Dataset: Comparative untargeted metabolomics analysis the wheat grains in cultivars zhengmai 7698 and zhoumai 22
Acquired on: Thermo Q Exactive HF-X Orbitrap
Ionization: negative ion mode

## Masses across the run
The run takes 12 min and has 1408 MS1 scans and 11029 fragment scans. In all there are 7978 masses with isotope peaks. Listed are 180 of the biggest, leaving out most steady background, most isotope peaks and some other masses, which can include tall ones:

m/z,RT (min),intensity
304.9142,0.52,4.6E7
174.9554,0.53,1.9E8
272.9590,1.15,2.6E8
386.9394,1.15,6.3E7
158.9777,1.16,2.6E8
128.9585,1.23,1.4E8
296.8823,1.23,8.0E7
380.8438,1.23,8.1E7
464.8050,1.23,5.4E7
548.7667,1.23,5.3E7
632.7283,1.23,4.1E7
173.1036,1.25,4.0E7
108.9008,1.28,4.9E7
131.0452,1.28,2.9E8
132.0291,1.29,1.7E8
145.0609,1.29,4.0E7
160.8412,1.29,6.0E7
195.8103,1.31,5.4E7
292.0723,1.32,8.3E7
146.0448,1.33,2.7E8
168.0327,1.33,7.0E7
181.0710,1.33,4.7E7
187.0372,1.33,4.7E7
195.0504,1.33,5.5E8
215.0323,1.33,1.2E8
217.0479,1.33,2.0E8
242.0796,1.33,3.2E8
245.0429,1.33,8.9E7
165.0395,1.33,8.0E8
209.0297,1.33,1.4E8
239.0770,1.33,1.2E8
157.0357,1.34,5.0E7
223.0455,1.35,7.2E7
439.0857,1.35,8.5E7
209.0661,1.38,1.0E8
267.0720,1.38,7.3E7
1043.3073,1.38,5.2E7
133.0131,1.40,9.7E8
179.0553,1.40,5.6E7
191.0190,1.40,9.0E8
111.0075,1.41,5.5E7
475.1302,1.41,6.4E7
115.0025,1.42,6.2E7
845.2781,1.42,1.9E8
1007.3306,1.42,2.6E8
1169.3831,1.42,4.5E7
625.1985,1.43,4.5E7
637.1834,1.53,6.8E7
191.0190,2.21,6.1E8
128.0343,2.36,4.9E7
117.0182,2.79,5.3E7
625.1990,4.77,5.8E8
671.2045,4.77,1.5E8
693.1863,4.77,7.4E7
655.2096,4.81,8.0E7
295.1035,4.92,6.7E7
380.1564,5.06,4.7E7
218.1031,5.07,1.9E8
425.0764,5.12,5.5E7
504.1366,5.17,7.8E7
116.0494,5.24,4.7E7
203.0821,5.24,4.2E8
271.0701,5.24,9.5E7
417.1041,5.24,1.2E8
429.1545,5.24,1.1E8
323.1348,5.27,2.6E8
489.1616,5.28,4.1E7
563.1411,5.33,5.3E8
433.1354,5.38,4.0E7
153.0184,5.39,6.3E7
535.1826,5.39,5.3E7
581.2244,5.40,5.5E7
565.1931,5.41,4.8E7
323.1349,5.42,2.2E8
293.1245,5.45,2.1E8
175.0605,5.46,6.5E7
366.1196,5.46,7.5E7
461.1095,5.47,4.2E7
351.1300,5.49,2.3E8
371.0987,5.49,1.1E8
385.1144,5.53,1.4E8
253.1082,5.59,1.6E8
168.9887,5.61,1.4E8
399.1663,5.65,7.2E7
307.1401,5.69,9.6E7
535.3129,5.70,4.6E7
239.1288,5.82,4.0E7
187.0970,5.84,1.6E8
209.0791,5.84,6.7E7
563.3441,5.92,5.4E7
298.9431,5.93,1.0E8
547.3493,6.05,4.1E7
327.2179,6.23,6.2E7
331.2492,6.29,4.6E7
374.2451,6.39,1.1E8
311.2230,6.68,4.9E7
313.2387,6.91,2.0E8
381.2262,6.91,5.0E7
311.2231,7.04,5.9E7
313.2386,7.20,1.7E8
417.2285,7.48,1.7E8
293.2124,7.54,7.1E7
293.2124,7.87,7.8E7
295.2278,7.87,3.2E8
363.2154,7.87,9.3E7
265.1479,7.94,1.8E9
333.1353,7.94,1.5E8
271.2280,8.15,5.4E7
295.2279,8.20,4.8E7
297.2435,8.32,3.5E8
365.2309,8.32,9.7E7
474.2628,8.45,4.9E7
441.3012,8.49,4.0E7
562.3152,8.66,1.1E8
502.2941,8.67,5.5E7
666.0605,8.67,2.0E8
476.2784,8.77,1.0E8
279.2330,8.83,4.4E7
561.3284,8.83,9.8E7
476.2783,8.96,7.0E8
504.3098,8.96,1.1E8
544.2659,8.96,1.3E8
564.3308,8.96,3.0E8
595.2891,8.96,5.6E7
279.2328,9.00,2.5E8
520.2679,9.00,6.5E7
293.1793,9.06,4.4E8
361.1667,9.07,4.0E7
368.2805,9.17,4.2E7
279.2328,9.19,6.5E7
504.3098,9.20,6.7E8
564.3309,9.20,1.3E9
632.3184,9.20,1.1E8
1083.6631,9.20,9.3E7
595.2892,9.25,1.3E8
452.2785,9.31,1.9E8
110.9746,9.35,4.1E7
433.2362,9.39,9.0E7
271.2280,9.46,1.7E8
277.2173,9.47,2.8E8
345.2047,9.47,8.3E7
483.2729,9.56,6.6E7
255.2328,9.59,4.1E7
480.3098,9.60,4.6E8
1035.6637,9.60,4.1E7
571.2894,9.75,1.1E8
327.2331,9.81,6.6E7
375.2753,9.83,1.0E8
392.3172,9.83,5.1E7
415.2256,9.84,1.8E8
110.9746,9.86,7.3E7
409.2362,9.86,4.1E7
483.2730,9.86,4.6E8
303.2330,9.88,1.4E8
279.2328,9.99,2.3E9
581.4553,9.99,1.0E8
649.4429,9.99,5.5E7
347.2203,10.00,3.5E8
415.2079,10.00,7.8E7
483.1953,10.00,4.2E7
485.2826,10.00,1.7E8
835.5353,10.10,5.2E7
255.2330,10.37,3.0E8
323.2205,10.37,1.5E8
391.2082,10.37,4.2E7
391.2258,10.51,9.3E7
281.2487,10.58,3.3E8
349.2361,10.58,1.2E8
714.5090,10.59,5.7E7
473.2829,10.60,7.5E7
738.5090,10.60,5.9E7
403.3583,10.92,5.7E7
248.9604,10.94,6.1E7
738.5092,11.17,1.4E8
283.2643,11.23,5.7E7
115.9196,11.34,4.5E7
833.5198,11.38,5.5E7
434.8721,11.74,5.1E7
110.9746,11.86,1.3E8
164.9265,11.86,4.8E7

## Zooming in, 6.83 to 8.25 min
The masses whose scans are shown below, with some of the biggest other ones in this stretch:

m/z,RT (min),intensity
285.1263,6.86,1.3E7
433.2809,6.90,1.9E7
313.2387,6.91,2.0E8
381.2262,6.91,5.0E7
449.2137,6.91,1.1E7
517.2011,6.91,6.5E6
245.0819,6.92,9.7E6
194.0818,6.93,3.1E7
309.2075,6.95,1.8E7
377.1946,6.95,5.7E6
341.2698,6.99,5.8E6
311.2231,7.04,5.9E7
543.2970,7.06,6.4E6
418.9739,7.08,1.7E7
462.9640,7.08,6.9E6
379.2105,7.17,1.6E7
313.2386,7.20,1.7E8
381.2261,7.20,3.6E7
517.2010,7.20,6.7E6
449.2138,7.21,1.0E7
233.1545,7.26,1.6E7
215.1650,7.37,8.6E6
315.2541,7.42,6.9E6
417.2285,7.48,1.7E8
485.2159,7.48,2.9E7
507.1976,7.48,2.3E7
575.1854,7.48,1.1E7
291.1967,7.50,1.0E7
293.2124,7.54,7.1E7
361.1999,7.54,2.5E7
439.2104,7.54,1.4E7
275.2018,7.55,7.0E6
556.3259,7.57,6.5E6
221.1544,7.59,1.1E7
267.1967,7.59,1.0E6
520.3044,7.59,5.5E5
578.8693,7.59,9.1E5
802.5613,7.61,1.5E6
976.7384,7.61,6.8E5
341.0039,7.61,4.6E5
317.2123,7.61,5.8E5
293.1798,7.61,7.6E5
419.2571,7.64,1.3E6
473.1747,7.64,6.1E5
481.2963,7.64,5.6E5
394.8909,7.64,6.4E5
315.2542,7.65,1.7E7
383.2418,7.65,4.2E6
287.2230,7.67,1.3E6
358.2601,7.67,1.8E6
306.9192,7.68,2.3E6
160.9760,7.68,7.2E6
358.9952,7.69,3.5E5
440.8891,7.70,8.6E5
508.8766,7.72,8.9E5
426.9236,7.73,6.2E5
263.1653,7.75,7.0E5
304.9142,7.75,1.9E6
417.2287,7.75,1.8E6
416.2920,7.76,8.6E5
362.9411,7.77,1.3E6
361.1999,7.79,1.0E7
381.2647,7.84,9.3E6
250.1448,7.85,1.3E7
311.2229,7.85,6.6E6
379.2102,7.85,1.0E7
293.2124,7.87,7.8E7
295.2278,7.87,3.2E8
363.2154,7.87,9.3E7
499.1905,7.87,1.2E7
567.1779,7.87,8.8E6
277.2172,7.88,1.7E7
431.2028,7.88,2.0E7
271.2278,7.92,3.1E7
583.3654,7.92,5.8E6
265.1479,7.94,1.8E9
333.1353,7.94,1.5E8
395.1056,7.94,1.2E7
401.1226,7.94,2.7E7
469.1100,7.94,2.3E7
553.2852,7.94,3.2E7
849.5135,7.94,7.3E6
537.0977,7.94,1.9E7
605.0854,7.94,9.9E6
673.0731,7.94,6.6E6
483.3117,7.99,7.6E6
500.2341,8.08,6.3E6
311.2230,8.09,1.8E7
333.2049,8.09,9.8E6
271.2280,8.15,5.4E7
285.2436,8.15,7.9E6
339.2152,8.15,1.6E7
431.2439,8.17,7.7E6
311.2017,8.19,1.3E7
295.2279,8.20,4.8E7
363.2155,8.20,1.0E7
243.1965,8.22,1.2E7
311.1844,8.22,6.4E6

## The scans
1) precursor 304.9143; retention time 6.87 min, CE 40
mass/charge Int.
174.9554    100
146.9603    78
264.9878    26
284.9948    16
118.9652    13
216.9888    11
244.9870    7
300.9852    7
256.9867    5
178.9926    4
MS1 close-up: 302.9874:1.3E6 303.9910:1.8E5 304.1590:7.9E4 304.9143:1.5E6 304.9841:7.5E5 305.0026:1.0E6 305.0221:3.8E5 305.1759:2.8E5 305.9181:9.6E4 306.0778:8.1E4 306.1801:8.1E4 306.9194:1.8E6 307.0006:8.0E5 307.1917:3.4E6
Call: Reads as inorganic or metal-containing ion. The spectrum may be mixed.

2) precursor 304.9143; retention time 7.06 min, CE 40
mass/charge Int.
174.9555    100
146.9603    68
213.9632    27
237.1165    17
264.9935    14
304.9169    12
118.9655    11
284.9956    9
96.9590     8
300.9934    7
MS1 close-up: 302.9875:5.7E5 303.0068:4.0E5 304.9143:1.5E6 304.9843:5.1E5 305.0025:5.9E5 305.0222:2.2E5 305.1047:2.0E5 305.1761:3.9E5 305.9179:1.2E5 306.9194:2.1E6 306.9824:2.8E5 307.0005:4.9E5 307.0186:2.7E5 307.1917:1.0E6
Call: Reads as inorganic or metal-containing ion. The spectrum may be mixed.

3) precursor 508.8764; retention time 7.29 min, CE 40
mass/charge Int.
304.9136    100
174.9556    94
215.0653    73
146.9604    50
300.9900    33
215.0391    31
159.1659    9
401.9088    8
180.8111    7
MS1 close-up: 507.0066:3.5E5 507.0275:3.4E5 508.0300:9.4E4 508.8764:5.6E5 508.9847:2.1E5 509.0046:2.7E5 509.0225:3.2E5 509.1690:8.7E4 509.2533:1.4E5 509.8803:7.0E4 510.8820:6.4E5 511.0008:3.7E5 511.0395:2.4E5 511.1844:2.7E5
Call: Reads as inorganic or metal-containing ion. The spectrum may be mixed.

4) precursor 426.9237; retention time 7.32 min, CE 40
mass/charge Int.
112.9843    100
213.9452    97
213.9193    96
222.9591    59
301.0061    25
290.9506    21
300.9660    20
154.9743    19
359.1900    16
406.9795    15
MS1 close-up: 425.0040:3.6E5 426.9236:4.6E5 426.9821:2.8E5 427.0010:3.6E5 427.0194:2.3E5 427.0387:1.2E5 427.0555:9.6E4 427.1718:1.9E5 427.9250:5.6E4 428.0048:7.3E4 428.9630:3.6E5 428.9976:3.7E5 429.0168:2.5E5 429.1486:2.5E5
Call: Reads as inorganic or metal-containing ion. The spectrum may be mixed.

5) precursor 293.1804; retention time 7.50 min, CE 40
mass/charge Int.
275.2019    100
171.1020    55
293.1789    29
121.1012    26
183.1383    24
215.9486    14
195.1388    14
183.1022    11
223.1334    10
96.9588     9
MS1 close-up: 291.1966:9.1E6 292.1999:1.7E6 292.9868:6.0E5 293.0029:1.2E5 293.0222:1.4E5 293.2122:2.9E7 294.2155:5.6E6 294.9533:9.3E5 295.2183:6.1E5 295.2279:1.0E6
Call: No annotation. The spectrum may be mixed.

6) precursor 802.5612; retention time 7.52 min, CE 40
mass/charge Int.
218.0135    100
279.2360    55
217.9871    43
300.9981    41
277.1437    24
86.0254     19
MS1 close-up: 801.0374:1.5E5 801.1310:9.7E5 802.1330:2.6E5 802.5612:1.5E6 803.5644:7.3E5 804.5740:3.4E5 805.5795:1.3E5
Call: Ion formula C43H81NO10P-; adduct and structure open.

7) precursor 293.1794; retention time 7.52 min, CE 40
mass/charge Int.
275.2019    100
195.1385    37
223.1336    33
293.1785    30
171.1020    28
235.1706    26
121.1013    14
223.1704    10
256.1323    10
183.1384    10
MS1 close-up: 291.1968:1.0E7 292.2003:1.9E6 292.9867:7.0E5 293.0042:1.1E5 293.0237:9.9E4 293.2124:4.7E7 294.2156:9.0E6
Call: Ion formula probably C14H29O4S-. The call may need more than this one scan. The spectrum may be mixed.

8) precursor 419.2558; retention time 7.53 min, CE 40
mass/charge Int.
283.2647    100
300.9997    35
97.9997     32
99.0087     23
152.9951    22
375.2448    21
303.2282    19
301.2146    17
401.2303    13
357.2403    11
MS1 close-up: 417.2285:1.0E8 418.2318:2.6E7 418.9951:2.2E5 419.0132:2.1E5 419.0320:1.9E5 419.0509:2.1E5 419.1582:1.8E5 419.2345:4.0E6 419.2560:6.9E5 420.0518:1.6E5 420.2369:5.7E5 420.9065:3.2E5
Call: Unknown. The spectrum may be mixed.

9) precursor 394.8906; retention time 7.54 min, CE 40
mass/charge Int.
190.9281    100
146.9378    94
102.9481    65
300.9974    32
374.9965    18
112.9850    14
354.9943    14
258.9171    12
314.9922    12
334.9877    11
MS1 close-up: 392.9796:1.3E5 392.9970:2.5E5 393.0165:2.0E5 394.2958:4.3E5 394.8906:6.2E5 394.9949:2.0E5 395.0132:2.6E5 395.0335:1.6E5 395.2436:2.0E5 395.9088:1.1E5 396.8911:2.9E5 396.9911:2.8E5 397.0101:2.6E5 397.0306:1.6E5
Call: Reads as inorganic or metal-containing ion. The spectrum may be mixed.

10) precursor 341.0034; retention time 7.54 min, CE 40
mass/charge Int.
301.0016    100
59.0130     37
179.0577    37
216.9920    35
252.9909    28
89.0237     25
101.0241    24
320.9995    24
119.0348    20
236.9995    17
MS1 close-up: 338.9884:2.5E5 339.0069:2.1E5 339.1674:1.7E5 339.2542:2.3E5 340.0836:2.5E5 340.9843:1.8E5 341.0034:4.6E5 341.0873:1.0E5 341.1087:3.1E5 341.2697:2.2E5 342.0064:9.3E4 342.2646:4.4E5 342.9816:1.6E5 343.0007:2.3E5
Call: No confident match or formula. The spectrum may be mixed.

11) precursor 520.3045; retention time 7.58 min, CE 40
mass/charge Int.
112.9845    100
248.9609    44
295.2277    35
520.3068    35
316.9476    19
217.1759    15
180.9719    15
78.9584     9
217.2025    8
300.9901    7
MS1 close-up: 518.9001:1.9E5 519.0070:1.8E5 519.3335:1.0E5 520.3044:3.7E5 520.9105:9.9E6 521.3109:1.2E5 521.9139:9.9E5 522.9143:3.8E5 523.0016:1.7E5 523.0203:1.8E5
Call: Ion formula probably C25H47NO8P-. Another ion of the same compound would help confirm this. Much of the strong signal is not assigned to this ion. The spectrum may be mixed.

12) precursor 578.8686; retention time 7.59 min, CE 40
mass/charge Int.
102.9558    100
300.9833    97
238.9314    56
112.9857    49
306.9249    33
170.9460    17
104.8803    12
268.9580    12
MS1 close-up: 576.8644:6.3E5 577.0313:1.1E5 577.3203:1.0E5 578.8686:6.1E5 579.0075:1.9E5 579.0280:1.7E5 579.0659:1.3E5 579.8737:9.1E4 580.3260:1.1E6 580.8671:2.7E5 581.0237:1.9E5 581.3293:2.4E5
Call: Reads as inorganic or metal-containing ion.

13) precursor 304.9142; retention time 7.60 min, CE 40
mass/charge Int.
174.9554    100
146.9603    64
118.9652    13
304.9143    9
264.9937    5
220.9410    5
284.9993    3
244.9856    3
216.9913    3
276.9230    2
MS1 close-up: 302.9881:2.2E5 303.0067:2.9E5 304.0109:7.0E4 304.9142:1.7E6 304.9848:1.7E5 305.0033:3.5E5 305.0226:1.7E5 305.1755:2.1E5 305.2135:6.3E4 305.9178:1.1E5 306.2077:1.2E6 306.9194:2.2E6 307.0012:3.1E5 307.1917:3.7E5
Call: Reads as inorganic or metal-containing ion.

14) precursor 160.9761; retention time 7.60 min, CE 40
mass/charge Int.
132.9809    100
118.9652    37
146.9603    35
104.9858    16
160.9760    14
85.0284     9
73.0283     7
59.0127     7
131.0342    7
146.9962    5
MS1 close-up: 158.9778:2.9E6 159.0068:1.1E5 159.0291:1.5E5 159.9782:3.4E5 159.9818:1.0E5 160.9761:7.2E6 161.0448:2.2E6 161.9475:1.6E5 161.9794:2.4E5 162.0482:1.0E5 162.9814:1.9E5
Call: Neutral losses: CO to 132.9809, C2H2O to 118.9652.

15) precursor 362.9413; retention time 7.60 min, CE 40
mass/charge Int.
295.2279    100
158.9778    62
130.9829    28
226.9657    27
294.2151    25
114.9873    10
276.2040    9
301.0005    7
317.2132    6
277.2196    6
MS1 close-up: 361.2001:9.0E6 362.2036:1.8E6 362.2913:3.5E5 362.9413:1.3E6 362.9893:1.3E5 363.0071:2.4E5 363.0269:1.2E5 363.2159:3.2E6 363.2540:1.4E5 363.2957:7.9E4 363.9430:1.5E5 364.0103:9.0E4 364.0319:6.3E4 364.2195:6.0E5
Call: Reads as inorganic or metal-containing ion. This scan alone may not settle the call. The spectrum may be mixed.

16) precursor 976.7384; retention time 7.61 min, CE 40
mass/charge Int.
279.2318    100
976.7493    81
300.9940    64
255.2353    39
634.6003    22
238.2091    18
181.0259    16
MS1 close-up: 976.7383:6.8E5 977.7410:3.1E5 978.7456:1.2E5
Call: Ion formula probably C57H103NO9P-. This scan alone may not settle the call.
Ranked candidates for C57H104NO9P [M-H]-:
CCCCCC=CCC=CCCCCCCCC(=O)NCCOP(=O)(O)OCC(COC(=O)CCCCCCCC=CCC=CCCCCC)OC(=O)CCCCCCCCCCCCCCC, p=0.07
CCCCCC=CCC=CCCCCCCCC(=O)NCCOP(=O)(O)OCC(COC(=O)CCCCCCCCCCCCCCC)OC(=O)CCCCCCCC=CCC=CCCCCC, p=0.03
CCCCCC=CCC=CCCCCCCCC(=O)OCC(COP(=O)(O)OCCNC(=O)CCCCCCCCCCCCCCC)OC(=O)CCCCCCCC=CCC=CCCCCC, p=0.03
none of these, p=0.87
Peak assignments:
m/z 279.2318 C18H31O2-
m/z 181.0259 C5H10O5P-

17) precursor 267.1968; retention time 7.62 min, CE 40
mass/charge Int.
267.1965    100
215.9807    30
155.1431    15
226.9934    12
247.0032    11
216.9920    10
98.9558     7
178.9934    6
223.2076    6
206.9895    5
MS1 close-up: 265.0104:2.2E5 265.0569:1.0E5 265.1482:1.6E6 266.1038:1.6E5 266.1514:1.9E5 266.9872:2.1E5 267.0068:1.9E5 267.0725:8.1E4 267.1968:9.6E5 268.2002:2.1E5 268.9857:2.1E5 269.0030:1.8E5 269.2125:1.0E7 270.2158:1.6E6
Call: No confident match or formula.

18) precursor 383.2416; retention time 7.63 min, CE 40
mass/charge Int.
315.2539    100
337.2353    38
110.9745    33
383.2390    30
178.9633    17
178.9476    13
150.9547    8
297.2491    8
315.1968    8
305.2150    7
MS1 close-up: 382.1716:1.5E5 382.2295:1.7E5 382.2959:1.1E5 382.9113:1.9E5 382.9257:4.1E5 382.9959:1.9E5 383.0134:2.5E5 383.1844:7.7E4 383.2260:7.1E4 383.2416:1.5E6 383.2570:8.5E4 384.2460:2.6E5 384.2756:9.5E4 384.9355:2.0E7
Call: Ion formula probably C19H36NaO6-. Another ion of the same compound would help confirm this.

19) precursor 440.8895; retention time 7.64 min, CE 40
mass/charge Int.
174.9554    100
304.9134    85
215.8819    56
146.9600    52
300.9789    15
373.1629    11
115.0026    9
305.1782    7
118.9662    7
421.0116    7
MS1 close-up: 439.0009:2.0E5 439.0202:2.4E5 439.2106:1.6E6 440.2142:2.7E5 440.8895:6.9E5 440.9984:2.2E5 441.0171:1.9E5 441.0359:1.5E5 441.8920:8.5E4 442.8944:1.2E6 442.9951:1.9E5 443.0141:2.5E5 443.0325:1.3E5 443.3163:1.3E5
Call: Unassigned. The spectrum may be mixed.

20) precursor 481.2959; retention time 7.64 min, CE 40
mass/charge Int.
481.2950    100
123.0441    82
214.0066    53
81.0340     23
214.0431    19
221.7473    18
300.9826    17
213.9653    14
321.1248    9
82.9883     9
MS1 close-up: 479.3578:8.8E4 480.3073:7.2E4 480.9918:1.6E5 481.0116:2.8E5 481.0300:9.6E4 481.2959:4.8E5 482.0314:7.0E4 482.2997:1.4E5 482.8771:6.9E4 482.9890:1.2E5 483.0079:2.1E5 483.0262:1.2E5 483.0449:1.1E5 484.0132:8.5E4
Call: No confident match or formula. The spectrum may be mixed.

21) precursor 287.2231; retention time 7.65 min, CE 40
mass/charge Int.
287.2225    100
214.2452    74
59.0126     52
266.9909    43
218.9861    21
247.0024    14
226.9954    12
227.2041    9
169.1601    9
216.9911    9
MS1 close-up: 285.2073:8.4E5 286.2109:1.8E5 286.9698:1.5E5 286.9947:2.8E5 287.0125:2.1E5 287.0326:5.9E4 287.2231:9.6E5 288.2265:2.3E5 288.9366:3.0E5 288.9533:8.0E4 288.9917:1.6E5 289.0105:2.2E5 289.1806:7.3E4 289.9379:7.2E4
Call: Ion formula probably C16H31O4-. Another ion of the same compound would help confirm this.

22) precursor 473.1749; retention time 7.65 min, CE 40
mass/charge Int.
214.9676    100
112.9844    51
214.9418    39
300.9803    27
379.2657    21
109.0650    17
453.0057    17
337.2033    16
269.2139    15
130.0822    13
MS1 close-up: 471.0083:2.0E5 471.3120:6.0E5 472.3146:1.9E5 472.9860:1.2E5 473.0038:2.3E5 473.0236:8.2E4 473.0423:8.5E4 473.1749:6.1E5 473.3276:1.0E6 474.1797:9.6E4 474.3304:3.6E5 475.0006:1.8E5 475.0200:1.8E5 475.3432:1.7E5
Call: No annotation. The spectrum may be mixed.

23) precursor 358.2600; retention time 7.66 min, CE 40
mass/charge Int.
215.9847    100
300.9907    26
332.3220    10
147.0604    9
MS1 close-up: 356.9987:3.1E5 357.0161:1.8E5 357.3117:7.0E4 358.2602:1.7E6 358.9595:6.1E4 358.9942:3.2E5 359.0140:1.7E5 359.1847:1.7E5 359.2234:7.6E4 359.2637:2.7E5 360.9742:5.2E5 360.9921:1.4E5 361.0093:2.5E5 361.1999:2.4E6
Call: Ion formula probably C19H36NO5-. Much of the strong signal is not assigned to this ion.

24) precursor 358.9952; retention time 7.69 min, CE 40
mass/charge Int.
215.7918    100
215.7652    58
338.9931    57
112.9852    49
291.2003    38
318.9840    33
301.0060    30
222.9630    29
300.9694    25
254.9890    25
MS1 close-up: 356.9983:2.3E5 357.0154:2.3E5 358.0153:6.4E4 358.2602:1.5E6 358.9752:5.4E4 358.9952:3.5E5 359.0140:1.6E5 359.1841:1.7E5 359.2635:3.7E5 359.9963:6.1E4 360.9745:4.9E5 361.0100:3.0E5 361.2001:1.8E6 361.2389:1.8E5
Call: Reads as inorganic or metal-containing ion. The spectrum may be mixed.

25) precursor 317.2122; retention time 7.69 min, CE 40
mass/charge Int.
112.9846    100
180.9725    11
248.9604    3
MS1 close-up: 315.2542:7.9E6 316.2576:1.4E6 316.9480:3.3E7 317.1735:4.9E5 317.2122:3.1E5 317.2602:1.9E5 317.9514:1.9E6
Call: Ion formula probably C20H29O3-. The call may need more than this one scan. Much of the strong signal is not assigned to this ion. The spectrum may be mixed.

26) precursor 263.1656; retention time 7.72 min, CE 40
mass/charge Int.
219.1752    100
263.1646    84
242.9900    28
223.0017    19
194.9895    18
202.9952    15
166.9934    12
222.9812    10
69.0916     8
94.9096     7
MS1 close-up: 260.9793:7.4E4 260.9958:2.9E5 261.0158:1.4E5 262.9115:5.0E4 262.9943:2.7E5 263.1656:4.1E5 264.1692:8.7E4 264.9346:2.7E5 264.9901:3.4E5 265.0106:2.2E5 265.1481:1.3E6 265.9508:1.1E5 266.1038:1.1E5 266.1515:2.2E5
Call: Ion formula probably C16H23O3-. The call may need more than this one scan.

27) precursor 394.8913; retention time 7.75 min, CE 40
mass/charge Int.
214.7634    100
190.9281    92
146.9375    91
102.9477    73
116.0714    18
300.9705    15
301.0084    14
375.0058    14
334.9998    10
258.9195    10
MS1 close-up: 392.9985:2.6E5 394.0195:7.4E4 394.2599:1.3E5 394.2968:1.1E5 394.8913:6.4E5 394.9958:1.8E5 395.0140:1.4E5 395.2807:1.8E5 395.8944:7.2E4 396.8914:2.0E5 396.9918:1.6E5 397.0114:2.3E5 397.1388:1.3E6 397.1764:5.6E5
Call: Reads as inorganic or metal-containing ion. The spectrum may be mixed.

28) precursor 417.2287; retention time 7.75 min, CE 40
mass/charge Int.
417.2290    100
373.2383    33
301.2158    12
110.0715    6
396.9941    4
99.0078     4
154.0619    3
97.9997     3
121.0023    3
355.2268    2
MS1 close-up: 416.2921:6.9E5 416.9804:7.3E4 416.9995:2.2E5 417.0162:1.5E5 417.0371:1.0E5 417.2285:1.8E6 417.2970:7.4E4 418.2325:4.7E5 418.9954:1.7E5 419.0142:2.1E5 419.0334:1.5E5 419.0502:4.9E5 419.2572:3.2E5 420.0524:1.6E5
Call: No annotation.

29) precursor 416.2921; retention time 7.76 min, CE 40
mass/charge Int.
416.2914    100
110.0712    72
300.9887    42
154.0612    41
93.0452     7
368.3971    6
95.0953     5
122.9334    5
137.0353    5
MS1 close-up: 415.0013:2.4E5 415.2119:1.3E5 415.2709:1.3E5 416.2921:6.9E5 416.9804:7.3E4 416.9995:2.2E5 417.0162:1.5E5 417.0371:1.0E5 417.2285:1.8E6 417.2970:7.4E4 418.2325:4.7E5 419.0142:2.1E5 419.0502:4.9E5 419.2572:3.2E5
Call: Ion C24H38N3O3-, likely [M-H]- of C24H39N3O3; structure open. Class: Carboxylic acids and derivatives.
Peak assignments:
m/z 416.2914 precursor
m/z 154.0612 C6H8N3O2-
m/z 137.0353 C6H5N2O2-
m/z 110.0712 C5H8N3-
m/z 93.0452 C5H5N2-

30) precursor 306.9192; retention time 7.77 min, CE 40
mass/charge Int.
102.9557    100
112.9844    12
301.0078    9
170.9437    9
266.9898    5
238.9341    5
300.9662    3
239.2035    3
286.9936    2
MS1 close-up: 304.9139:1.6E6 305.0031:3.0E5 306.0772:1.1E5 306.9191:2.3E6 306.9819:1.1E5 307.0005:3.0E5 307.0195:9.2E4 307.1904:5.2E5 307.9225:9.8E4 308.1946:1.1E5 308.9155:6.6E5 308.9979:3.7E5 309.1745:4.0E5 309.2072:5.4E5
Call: Reads as inorganic or metal-containing ion.

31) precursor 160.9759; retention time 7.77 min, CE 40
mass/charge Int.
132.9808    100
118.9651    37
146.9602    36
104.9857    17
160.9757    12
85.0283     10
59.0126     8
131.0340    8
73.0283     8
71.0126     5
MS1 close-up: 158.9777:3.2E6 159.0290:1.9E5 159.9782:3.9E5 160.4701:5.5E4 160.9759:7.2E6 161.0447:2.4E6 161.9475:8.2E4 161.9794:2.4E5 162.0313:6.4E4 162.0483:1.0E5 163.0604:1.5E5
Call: Neutral losses: CO to 132.9808, C2H2O to 118.9651.

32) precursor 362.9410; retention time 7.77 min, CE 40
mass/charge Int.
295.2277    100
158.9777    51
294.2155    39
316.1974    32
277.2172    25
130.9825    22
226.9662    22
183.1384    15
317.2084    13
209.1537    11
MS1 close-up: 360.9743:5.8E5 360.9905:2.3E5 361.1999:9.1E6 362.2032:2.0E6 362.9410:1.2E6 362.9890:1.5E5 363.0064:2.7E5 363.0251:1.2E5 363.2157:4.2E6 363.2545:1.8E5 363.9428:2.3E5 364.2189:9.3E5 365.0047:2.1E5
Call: Reads as inorganic or metal-containing ion. This scan alone may not settle the call. The spectrum may be mixed.

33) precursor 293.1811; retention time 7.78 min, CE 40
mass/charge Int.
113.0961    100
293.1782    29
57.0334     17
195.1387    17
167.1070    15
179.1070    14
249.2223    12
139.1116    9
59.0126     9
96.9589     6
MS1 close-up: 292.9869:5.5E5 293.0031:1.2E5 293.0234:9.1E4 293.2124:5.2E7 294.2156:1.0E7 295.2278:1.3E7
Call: Not annotated. The spectrum may be mixed.

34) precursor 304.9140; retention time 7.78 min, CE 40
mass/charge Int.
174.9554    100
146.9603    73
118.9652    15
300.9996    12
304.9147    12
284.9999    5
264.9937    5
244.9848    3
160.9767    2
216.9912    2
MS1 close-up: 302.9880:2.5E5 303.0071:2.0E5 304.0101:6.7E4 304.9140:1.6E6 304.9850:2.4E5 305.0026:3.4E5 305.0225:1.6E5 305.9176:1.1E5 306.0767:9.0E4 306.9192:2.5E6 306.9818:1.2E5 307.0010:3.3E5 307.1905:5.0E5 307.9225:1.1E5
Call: Reads as inorganic or metal-containing ion.

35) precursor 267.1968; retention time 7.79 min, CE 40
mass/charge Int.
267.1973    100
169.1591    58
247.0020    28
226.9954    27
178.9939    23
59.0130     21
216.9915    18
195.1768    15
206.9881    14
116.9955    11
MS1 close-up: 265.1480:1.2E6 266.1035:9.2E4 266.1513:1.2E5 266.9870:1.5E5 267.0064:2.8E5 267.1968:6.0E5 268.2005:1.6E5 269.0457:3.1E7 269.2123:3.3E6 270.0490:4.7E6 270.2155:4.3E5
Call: Unknown.

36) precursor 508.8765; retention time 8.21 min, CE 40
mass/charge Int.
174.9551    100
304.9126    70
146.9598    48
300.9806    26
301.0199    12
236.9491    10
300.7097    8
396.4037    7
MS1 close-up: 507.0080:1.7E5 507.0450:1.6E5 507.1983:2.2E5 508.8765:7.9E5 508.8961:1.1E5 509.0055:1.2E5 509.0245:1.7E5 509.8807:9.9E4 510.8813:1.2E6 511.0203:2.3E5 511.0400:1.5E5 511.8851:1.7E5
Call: Reads as inorganic or metal-containing ion.

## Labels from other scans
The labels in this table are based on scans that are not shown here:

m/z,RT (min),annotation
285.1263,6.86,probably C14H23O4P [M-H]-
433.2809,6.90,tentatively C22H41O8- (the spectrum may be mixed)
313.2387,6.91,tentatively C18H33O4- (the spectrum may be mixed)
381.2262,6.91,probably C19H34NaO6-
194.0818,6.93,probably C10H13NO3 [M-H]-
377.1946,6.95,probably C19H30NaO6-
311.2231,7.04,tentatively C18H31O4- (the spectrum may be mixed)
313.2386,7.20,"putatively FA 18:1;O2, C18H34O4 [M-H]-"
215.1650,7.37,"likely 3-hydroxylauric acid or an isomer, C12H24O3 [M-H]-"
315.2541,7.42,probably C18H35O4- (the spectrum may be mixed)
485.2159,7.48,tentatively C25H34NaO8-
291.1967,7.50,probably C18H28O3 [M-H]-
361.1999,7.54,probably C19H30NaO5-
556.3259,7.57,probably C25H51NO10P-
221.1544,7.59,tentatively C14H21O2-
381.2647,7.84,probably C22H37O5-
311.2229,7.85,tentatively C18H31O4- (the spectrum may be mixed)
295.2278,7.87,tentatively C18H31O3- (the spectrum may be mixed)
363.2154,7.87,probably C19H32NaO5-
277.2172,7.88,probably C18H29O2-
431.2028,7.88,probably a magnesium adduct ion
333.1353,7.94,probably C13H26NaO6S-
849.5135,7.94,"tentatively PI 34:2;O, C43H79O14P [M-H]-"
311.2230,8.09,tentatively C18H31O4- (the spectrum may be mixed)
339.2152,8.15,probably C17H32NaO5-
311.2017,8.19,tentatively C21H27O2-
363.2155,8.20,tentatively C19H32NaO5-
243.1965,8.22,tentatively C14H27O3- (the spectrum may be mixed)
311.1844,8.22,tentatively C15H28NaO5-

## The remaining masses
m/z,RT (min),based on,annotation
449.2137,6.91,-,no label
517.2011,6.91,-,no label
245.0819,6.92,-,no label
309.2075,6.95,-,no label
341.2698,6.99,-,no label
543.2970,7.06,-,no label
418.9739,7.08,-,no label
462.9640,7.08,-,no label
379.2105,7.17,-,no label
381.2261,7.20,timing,probably [M-H+HCOONa]- of the molecule that gives 313.2386 (putatively FA 18:1;O2)
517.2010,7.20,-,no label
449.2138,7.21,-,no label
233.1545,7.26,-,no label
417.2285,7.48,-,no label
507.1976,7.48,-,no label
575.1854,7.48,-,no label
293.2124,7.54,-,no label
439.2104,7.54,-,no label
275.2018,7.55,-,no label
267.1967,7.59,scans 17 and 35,no label
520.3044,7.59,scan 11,tentatively C25H47NO8P- (the spectrum may be mixed)
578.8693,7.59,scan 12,probably an inorganic or metal-containing ion
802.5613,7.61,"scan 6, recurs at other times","probably C43H81NO10P- (perhaps background, or a peak's tail)"
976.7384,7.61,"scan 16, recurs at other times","tentatively C57H103NO9P- (perhaps background, or a peak's tail)"
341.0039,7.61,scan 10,no label
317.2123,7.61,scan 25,tentatively C20H29O3- (the spectrum may be mixed)
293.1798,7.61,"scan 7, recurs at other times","tentatively C14H29O4S- (the spectrum may be mixed) (perhaps background, or a peak's tail)"
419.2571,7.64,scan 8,no label
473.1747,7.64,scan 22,no label
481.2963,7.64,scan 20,no label
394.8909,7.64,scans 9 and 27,probably an inorganic or metal-containing ion
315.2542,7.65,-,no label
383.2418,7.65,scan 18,tentatively C19H36NaO6-
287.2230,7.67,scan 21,tentatively C16H31O4-
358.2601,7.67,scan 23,tentatively C19H36NO5- (the spectrum may be mixed)
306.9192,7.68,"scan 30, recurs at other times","probably an inorganic or metal-containing ion (perhaps background, or a peak's tail)"
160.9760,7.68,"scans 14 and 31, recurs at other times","no label (perhaps background, or a peak's tail)"
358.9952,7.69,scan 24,probably an inorganic or metal-containing ion
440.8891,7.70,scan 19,no label
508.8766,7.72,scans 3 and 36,probably an inorganic or metal-containing ion
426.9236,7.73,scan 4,probably an inorganic or metal-containing ion
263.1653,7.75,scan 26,tentatively C16H23O3-
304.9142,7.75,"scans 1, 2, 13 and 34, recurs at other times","probably an inorganic or metal-containing ion (perhaps background, or a peak's tail)"
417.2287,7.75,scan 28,no label
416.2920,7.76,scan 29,probably C24H39N3O3 [M-H]-
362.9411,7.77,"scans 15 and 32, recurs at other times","probably an inorganic or metal-containing ion (perhaps background, or a peak's tail)"
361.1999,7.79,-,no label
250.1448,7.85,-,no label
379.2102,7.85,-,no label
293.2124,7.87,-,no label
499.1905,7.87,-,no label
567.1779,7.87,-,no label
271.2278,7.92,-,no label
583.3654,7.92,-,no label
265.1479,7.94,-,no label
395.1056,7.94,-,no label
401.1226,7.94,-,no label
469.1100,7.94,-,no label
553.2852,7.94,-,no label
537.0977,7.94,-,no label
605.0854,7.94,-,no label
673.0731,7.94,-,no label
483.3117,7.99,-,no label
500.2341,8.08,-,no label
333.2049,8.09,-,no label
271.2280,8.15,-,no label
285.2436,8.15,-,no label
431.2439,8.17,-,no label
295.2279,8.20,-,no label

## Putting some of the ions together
- At 7.20 min, 2 masses probably come from one molecule, putatively FA 18:1;O2 (C18H34O4): 313.2386 [M-H]- and 381.2261 [M-H+HCOONa]-.